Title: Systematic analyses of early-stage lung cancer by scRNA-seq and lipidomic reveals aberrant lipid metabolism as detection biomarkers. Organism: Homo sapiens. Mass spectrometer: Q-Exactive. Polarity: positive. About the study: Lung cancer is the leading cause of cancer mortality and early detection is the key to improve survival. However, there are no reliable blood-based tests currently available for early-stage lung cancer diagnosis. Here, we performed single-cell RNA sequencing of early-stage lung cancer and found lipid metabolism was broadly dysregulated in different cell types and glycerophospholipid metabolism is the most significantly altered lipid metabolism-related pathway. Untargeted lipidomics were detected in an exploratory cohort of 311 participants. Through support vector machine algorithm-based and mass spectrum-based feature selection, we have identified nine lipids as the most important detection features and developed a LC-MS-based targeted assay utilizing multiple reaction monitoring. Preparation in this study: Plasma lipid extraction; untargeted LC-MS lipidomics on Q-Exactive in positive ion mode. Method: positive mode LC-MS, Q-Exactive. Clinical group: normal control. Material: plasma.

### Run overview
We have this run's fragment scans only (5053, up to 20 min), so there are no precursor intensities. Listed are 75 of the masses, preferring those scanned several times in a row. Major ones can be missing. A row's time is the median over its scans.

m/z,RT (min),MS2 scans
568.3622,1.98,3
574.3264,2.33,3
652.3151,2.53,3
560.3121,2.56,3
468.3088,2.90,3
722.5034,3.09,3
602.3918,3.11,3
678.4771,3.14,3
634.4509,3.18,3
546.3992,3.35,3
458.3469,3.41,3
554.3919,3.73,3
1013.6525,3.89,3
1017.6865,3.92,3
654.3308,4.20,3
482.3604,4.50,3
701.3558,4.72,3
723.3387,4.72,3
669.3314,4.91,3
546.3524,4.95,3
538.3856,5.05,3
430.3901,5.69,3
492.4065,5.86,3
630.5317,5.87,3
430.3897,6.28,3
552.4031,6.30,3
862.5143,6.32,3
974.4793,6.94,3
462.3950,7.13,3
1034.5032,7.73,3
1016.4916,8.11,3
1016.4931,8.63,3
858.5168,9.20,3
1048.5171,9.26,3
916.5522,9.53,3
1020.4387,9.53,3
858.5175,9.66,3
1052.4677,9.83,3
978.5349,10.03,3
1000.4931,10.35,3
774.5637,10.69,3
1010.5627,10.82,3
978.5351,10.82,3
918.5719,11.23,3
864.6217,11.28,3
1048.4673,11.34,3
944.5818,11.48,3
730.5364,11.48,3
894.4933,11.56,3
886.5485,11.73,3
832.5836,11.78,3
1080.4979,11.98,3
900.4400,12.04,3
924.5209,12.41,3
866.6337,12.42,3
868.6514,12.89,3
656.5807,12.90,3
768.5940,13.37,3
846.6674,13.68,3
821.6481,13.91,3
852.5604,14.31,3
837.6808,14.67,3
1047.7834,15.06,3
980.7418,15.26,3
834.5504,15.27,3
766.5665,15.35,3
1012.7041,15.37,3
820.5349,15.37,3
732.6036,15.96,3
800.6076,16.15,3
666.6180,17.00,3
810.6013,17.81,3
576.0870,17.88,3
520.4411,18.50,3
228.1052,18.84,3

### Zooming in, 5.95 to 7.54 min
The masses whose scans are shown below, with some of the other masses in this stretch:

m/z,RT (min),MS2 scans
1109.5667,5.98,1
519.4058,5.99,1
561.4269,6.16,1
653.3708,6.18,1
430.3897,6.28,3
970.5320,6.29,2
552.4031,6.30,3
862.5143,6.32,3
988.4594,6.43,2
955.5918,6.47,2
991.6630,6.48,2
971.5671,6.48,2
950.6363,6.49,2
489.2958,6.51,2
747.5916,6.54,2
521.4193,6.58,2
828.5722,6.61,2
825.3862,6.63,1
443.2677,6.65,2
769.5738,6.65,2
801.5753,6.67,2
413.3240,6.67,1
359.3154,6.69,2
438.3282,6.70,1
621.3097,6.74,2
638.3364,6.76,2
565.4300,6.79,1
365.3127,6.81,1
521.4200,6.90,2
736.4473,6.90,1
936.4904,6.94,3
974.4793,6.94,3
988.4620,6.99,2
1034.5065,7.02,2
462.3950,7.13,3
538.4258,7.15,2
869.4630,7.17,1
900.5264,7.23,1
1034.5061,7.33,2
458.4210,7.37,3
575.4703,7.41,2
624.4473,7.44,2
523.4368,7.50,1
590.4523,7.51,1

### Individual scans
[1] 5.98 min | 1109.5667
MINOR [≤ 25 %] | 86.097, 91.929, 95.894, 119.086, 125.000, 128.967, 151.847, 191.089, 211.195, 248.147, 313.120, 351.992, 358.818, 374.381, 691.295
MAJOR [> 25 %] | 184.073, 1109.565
Small ions: 119.086 C9H11+, 86.097 C5H12N+. No confident formula. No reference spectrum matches.

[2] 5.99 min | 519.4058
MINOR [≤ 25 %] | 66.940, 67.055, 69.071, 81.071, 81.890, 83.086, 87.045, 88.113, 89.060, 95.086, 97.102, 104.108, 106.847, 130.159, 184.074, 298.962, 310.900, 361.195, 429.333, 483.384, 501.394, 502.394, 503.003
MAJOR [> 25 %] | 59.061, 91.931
Small ions: 130.159 C8H20N+, 104.108 C5H14NO+, 95.086 C7H11+, 89.060 C4H9O2+, 88.113 C5H14N+, 87.045 C4H7O2+, 81.071 C6H9+, 67.055 C5H7+, 59.061 C2H7N2+. No confident formula. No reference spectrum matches.

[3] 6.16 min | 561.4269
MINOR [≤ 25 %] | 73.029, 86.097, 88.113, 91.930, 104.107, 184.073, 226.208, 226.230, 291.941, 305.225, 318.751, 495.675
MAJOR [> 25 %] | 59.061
Small ions: 104.107 C5H14NO+, 88.113 C5H14N+, 59.061 C2H7N2+. Commonly read as 104.107 (choline), though other structures fit. Formula candidates: C33H57N2O5+, score 0.19. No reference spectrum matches.

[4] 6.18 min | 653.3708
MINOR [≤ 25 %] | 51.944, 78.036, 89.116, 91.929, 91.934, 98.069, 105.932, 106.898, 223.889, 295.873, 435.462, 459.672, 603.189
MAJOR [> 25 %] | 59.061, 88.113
Small ions: 88.113 C5H14N+, 59.061 C2H7N2+. No confident formula. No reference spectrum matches.

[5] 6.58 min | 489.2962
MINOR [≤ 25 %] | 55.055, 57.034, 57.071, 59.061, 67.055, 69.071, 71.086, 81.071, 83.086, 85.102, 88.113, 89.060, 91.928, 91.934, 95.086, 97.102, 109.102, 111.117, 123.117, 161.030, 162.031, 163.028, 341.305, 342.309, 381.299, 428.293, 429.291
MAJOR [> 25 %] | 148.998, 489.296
Ion C23H47NaO7P+, likely [M+Na]+ of C23H47O7P; structure open. Class: Glycerophospholipids.
Ranked candidates for C23H47O7P [M+Na]+: 0.13 CCCCCCCCCCCCCCCCCC(=O)OCC(O)COP(=O)(OC)OC (in silico); 0.07 CCCCCCCCCCCCCCCCCC(=O)OCC(O)COP(=O)(O)OCC (in silico); 0.80 other
Fragment ions: 57.071: C4H9+; 67.055: C5H7+; 71.086: C5H11+; 81.071: C6H9+; 83.086: C6H11+; 85.102: C6H13+; 95.086: C7H11+; 97.102: C7H13+; 109.102: C8H13+; 148.998: C2H7NaO4P+; 341.305: C21H41O3+; 489.296: C23H47NaO7P+ (precursor)

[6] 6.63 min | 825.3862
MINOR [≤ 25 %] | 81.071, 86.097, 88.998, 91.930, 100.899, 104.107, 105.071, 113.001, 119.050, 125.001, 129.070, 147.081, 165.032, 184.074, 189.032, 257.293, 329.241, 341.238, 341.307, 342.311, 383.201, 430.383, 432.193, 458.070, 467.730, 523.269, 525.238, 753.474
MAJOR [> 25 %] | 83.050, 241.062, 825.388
Small ions: 129.070 C10H9+, 105.071 C8H9+, 104.107 C5H14NO+, 86.097 C5H12N+. No confident formula. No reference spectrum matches.

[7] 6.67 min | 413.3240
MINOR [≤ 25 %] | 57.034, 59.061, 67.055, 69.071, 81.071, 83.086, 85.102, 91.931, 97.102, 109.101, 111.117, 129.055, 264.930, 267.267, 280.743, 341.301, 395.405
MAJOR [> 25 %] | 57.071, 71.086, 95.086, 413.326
Composition C24H45O5+; not identified further.
Fragment ions: 57.034: C3H5O+; 57.071: C4H9+; 67.055: C5H7+; 69.071: C5H9+; 71.086: C5H11+; 81.071: C6H9+; 83.086: C6H11+; 85.102: C6H13+; 95.086: C7H11+; 97.102: C7H13+; 109.101: C8H13+; 111.117: C8H15+; 129.055: C6H9O3+; 413.326: C24H45O5+ (precursor)

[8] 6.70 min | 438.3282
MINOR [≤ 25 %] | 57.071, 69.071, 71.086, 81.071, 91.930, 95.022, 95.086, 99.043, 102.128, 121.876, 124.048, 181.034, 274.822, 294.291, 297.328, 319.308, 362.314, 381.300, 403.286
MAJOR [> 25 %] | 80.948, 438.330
Small ions: 102.128 C6H16N+, 95.086 C7H11+. No confident formula. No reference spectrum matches.

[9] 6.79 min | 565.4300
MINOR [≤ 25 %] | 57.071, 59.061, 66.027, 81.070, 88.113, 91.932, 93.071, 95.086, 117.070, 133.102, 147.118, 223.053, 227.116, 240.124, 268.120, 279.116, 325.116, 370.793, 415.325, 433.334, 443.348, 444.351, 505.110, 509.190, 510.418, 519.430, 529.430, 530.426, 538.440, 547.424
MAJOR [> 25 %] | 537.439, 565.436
Mass differences fit CO to 537.439. Small ions: 95.086 C7H11+, 88.113 C5H14N+, 81.070 C6H9+, 59.061 C2H7N2+. No confident formula. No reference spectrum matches.

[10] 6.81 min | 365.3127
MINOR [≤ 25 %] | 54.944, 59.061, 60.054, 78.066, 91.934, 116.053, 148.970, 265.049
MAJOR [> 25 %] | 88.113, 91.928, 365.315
Small ions: 88.113 C5H14N+, 59.061 C2H7N2+. No confident formula. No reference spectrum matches.

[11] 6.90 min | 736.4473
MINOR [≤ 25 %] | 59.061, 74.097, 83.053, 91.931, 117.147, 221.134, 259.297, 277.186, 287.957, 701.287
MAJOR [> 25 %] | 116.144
Small ions: 116.144 C7H18N+, 59.061 C2H7N2+. No confident formula. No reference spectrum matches.

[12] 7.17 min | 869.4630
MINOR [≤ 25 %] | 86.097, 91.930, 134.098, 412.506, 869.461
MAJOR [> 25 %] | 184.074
Small ions: 134.098 C9H12N+, 86.097 C5H12N+. No confident formula. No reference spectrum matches.

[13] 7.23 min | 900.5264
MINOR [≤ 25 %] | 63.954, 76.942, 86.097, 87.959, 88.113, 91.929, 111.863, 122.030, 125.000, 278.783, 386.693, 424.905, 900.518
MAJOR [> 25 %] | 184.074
Small ions: 88.113 C5H14N+, 86.097 C5H12N+. No confident formula. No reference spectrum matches.

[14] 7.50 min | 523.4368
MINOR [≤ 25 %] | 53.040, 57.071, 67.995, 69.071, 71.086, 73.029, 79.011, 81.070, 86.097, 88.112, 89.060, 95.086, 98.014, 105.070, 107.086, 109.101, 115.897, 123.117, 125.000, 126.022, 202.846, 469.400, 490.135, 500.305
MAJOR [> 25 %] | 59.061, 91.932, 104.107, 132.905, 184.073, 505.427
Mass differences fit H2O to 505.427. Small ions: 109.101 C8H13+, 107.086 C8H11+, 104.107 C5H14NO+, 95.086 C7H11+, 89.060 C4H9O2+, 88.112 C5H14N+, 86.097 C5H12N+, 81.070 C6H9+, 73.029 C3H5O2+, 71.086 C5H11+, 69.071 C5H9+, 59.061 C2H7N2+, 57.071 C4H9+. Commonly read as 104.107 (choline), though other structures fit. No confident formula. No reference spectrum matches.

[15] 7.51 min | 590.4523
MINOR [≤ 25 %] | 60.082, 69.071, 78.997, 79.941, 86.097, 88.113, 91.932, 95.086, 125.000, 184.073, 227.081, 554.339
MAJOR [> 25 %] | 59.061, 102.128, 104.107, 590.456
Composition C32H65NO6P+; not identified further. Class: Glycerophospholipids.
Fragment ions: 60.082: C3H10N+; 86.097: C5H12N+; 88.113: C5H14N+; 95.086: C7H11+; 102.128: C6H16N+; 104.107: C5H14NO+; 125.000: C2H6O4P+; 590.456: C32H65NO6P+ (precursor)

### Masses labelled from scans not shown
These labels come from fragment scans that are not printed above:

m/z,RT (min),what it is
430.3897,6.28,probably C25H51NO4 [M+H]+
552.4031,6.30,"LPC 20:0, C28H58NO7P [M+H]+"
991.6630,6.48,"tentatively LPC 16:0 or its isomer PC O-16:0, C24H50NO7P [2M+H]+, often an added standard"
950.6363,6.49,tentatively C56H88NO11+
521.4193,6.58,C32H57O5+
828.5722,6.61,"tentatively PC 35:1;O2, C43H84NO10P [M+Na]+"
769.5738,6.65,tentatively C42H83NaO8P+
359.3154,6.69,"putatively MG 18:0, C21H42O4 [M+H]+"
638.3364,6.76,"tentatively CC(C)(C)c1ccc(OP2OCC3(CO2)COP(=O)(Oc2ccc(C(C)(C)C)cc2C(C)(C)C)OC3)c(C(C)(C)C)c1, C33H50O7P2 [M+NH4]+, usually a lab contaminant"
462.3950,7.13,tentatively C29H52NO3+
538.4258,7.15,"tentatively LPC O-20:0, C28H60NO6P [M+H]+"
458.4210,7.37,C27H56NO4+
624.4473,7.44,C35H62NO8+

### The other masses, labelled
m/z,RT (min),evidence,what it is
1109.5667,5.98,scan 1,unlabelled
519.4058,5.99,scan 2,unlabelled
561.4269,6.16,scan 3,unlabelled
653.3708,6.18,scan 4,unlabelled
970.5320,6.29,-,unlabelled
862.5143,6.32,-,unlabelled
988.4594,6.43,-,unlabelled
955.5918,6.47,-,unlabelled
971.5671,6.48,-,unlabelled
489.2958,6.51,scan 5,probably C23H47O7P [M+Na]+
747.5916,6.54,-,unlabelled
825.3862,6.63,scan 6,unlabelled
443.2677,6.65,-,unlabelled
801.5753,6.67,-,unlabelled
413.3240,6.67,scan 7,C24H45O5+
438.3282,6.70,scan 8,unlabelled
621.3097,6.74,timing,"probably [M+H]+ of the molecule that gives 638.3364 (C33H50O7P2), usually a lab contaminant"
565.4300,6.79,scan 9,unlabelled
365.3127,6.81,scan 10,unlabelled
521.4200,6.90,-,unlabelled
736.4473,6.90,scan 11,unlabelled
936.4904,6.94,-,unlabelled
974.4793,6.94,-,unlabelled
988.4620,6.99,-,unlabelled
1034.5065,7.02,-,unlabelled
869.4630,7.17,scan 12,unlabelled
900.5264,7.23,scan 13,unlabelled
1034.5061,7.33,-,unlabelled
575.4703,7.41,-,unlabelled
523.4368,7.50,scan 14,unlabelled
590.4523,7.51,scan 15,C32H65NO6P+

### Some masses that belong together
- At 6.76 min, 2 masses probably come from one molecule, tentatively CC(C)(C)c1ccc(OP2OCC3(CO2)COP(=O)(Oc2ccc(C(C)(C)C)cc2C(C)(C)C)OC3)c(C(C)(C)C)c1 (C33H50O7P2), usually a lab contaminant: 638.3364 [M+NH4]+ and 621.3097 [M+H]+.